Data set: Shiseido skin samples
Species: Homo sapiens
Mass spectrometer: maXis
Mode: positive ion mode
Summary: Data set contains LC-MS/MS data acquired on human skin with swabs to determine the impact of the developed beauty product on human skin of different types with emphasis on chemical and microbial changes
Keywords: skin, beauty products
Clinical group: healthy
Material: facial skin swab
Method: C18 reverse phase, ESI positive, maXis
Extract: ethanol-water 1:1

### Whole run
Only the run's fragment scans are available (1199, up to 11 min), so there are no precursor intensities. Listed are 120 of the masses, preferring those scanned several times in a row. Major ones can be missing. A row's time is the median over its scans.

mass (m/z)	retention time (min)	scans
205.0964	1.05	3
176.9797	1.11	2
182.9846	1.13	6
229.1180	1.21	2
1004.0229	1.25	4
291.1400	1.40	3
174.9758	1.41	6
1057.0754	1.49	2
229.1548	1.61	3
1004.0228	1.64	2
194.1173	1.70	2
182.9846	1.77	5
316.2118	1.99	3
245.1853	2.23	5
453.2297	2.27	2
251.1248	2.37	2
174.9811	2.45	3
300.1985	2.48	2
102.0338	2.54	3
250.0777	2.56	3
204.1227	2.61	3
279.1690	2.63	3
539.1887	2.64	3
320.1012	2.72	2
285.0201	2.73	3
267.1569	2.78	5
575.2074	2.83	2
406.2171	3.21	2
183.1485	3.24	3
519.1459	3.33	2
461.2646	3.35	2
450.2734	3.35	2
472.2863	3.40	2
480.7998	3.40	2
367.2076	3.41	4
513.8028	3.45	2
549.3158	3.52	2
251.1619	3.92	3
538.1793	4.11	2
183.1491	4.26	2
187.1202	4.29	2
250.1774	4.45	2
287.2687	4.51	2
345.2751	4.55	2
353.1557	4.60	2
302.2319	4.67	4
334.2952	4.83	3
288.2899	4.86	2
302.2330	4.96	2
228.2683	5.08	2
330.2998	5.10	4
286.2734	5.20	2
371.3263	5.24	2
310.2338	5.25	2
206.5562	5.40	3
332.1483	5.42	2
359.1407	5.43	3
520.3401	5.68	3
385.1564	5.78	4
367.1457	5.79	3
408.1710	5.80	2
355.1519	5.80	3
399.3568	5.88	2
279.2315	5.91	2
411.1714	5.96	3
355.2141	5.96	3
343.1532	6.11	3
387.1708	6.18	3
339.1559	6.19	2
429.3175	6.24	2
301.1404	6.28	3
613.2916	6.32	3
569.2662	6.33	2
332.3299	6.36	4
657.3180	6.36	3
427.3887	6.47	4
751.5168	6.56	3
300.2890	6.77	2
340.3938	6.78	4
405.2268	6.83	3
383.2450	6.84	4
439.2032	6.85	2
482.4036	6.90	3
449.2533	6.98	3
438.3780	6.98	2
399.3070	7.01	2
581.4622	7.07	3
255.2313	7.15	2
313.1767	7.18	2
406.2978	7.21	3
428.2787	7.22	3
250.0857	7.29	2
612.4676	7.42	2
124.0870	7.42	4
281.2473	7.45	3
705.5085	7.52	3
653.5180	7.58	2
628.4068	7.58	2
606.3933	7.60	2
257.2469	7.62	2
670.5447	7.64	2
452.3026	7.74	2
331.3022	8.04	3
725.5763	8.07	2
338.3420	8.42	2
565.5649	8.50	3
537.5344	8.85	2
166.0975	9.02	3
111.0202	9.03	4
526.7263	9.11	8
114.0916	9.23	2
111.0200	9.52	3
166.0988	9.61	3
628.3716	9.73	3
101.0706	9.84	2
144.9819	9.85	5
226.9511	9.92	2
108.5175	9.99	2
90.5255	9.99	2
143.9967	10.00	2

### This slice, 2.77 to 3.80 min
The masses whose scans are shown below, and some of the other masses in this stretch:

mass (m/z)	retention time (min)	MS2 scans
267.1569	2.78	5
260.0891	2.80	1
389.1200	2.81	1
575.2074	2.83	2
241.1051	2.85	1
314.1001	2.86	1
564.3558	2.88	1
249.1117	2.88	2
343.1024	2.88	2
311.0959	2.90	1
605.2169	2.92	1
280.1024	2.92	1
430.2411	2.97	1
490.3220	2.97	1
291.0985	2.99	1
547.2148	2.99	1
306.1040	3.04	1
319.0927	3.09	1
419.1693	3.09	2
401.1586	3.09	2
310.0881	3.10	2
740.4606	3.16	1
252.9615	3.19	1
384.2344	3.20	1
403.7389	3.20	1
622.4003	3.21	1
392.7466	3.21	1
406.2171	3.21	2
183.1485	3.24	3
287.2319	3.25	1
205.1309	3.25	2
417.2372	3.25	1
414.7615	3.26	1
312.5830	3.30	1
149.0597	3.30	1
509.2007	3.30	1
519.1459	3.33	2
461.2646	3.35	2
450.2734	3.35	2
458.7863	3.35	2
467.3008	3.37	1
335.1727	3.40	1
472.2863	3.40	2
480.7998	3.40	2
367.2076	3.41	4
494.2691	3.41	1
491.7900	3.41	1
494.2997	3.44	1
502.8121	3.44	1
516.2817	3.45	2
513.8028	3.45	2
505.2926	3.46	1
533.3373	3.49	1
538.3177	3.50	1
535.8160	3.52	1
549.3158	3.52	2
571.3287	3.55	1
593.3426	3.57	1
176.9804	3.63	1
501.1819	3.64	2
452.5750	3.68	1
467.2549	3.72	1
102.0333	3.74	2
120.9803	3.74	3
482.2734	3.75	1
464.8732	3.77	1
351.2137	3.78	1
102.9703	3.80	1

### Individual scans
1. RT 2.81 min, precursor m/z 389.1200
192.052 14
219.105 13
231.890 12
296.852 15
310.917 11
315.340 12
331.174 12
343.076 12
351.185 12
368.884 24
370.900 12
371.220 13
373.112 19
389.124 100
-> Precursor loses C2H6O to 343.076. Formula: undetermined. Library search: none.

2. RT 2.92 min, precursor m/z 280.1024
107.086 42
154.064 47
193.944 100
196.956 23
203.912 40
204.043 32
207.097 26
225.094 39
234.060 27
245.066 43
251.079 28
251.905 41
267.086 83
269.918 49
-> Precursor loses H2O + NH3 to 245.066, C2H6O to 234.060. Formula: undetermined. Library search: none.

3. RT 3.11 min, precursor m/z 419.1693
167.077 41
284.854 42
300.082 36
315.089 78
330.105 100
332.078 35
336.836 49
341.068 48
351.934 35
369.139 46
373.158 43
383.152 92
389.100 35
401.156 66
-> Ion formula probably C22H27O8+. Much of the strong signal is not assigned to this ion.

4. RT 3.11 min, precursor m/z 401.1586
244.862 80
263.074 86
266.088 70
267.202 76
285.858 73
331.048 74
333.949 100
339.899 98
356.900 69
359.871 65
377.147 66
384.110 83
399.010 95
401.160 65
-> Ion formula probably C22H25O7+. This scan alone may not settle the call. Much of the strong signal is not assigned to this ion.

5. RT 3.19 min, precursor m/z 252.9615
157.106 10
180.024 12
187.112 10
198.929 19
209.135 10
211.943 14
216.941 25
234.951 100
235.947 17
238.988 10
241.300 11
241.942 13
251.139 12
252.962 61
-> Likely inorganic or metal-containing ion.

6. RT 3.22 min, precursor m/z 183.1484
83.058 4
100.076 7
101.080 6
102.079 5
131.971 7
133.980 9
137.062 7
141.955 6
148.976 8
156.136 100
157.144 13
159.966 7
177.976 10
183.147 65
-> Composition C10H19N2O+; not identified further. This scan alone may not settle the call. Much of the strong signal is not assigned to this ion.

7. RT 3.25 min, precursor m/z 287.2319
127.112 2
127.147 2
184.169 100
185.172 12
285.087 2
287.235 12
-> Likely formula C15H30N2O3 ([M+H]+, ion C15H31N2O3+). This scan alone may not settle the call.
Annotated peaks:
- 287.235 = C15H31N2O3+ precursor
- 184.169 = C11H22NO+
Chance of each structure for C15H30N2O3 [M+H]+:
- carboxymethyl-dimethyl-[3-(octanoylamino)propyl]azanium, CCCCCCCC(=O)NCCC[N+](C)(C)CC(=O)[O-], p=0.38
- other, p=0.62

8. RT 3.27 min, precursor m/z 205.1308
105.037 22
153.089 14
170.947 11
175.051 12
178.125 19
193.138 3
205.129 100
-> Composition C10H18N2NaO+; not identified further. This scan alone may not settle the call.

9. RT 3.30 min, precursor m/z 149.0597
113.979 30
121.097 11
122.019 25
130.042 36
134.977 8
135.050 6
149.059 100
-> Ion formula probably C9H9O2+. Possibly formed in the source.

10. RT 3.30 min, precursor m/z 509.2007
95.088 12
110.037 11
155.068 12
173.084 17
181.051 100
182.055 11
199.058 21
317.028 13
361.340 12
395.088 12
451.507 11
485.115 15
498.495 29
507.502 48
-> Composition C25H33O11+; not identified further. This scan alone may not settle the call. Much of the strong signal is not assigned to this ion.

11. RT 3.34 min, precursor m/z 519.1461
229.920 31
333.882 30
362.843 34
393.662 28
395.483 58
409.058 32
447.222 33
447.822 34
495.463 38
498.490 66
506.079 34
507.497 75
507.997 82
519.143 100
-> Ion formula probably C23H28NaO12+. This ion alone may not settle the call. Much of the strong signal is not assigned to this ion.

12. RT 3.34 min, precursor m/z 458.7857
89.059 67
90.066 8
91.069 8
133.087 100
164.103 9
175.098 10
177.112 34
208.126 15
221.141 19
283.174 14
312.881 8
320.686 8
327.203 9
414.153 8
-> Small ions: 89.059 C4H9O2+. Often a marker: 89.059 (polyethylene glycol unit); isomers are possible. Formula: undetermined. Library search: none.

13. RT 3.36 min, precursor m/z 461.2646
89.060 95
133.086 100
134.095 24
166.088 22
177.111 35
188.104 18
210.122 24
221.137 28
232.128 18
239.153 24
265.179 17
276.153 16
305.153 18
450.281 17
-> Small ions: 89.060 C4H9O2+. Often a marker: 89.060 (polyethylene glycol unit); isomers are possible. Tentative formulas, best first: C25H37N2O6+, score 0.11. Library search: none.

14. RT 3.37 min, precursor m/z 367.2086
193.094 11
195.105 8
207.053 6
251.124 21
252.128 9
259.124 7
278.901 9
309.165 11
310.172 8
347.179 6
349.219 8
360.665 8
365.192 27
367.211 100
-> Ion formula probably C18H32NaO6+. This ion alone may not settle the call.

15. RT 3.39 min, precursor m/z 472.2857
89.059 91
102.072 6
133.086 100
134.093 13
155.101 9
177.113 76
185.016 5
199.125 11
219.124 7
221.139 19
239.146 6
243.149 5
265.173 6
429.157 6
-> Small ions: 89.059 C4H9O2+. Often a marker: 89.059 (polyethylene glycol unit); isomers are possible. Tentative formulas, best first: C23H42N3O5S+, score 0.10. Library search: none.

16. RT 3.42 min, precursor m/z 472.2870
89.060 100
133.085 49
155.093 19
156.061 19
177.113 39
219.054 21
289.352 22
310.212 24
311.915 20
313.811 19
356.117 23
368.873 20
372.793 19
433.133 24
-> Small ions: 89.060 C4H9O2+. Often a marker: 89.060 (polyethylene glycol unit); isomers are possible. Formula: undetermined. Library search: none.

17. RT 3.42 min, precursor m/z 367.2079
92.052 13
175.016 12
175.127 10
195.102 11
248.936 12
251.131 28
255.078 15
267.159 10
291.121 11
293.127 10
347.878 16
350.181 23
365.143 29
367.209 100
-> Ion formula probably C18H32NaO6+. This ion alone may not settle the call.

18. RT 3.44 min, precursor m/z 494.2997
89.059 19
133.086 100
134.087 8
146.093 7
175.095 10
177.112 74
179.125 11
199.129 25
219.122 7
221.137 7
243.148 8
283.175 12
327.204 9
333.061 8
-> Small ions: 89.059 C4H9O2+. Often a marker: 89.059 (polyethylene glycol unit); isomers are possible. Formula: undetermined. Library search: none.

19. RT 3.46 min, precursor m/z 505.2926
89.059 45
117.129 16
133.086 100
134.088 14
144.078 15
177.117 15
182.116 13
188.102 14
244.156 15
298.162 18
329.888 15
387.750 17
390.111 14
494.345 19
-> Small ions: 117.129 C7H17O+, 89.059 C4H9O2+. Often a marker: 89.059 (polyethylene glycol unit); isomers are possible. Formula: undetermined. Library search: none.

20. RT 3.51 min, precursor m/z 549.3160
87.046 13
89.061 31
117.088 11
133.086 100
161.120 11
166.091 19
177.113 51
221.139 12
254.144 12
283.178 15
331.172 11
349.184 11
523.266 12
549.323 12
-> Ion formula probably C23H49O14+. This scan alone may not settle the call.
Annotated peaks:
- 283.178 = C12H27O7+
- 221.139 = C10H21O5+
- 177.113 = C8H17O4+
- 133.086 = C6H13O3+
- 89.061 = C4H9O2+
- 87.046 = C4H7O2+
Chance of each structure for C23H48O14 [M+H]+:
- OCCOCCOCCOCCOCCOC(CO)(CO)OCCOCCOCCOCCOCCO, p=0.25
- other, p=0.75

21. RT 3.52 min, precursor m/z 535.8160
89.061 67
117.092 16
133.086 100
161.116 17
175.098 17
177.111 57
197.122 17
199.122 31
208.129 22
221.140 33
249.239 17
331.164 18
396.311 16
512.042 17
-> Small ions: 89.061 C4H9O2+. Often a marker: 89.061 (polyethylene glycol unit); isomers are possible. Formula: undetermined. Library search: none.

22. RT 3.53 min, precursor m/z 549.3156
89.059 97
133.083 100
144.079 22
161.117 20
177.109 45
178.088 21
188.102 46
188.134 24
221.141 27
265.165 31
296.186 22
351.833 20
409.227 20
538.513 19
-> Ion formula probably C23H49O14+. This scan alone may not settle the call. Much of the strong signal is not assigned to this ion.

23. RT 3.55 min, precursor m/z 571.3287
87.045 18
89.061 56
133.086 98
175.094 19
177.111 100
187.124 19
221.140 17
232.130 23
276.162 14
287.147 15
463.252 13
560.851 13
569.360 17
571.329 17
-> Small ions: 89.061 C4H9O2+, 87.045 C4H7O2+. Often a marker: 89.061 (polyethylene glycol unit); isomers are possible. Formula: undetermined. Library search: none.

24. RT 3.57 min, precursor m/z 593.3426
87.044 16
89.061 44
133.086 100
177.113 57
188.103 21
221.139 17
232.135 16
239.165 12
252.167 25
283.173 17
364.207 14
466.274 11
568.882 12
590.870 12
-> Small ions: 89.061 C4H9O2+, 87.044 C4H7O2+. Often a marker: 89.061 (polyethylene glycol unit); isomers are possible. Formula: undetermined. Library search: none.

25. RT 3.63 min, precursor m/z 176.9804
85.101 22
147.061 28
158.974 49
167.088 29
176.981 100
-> Ion formula probably C6H2NaO5+. This ion alone may not settle the call.

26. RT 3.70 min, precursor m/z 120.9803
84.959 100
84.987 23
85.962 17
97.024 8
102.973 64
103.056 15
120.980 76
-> Likely inorganic or metal-containing ion. This scan alone may not settle the call.

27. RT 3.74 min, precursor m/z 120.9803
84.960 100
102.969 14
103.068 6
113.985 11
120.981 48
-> Likely inorganic or metal-containing ion. This scan alone may not settle the call.

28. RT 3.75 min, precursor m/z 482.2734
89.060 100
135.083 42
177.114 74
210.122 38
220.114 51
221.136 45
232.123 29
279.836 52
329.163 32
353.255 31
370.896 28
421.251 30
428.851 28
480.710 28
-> Small ions: 89.060 C4H9O2+. Often a marker: 89.060 (polyethylene glycol unit); isomers are possible. Formula: undetermined. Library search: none.

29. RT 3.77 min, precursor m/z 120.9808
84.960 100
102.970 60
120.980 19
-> Likely inorganic or metal-containing ion. This scan alone may not settle the call.

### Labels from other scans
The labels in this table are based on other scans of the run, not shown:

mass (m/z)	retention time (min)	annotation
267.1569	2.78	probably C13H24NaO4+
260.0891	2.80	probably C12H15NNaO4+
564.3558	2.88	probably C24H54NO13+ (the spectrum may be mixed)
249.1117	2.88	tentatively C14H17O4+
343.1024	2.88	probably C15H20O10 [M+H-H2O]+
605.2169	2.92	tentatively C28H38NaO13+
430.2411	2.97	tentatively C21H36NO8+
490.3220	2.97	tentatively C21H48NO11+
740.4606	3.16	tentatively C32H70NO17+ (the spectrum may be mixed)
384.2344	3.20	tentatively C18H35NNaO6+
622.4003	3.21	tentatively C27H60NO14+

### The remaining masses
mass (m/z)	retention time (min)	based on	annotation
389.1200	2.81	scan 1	no label
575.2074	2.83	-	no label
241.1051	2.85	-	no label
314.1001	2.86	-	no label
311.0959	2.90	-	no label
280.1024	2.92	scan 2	no label
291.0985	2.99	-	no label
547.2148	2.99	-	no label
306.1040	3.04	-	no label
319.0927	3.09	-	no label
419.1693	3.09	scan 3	tentatively C22H27O8+ (the spectrum may be mixed)
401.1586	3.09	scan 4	tentatively C22H25O7+ (the spectrum may be mixed)
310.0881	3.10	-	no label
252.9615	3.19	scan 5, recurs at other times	probably an inorganic or metal-containing ion (perhaps background, or a peak's tail)
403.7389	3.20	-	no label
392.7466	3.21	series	likely a PEG-type polymer or detergent, one of a series with steps of C2H4O
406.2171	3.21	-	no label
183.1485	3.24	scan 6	probably C10H19N2O+ (the spectrum may be mixed)
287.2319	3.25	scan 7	probably C15H30N2O3 [M+H]+
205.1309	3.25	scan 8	probably C10H18N2NaO+
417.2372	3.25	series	likely a PEG-type polymer or detergent, one of a series with steps of C2H4O
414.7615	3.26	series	likely a PEG-type polymer or detergent, one of a series with steps of C2H4O
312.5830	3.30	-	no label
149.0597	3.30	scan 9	tentatively C9H9O2+
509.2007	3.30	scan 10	probably C25H33O11+ (the spectrum may be mixed)
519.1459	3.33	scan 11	tentatively C23H28NaO12+ (the spectrum may be mixed)
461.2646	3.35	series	likely a PEG-type polymer or detergent, one of a series with steps of C2H4O
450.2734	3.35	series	likely a PEG-type polymer or detergent, one of a series with steps of C2H4O
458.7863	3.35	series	likely a PEG-type polymer or detergent, one of a series with steps of C2H4O
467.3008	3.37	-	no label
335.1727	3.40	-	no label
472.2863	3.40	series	likely a PEG-type polymer or detergent, one of a series with steps of C2H4O
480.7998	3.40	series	likely a PEG-type polymer or detergent, one of a series with steps of C2H4O
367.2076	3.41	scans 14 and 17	tentatively C18H32NaO6+
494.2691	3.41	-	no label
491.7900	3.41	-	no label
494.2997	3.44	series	likely a PEG-type polymer or detergent, one of a series with steps of C2H4O
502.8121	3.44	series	likely a PEG-type polymer or detergent, one of a series with steps of C2H4O
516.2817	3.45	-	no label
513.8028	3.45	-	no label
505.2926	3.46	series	likely a PEG-type polymer or detergent, one of a series with steps of C2H4O
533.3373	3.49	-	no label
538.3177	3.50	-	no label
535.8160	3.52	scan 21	no label
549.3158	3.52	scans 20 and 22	tentatively C23H49O14+, in a PEG-type series, so probably a contaminant
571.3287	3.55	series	likely a PEG-type polymer or detergent, one of a series with steps of C2H4O
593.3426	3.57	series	likely a PEG-type polymer or detergent, one of a series with steps of C2H4O
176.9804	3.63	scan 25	tentatively C6H2NaO5+
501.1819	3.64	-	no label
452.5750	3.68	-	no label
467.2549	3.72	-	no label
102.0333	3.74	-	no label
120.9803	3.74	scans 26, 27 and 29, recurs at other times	probably an inorganic or metal-containing ion (perhaps background, or a peak's tail)
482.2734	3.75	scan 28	no label
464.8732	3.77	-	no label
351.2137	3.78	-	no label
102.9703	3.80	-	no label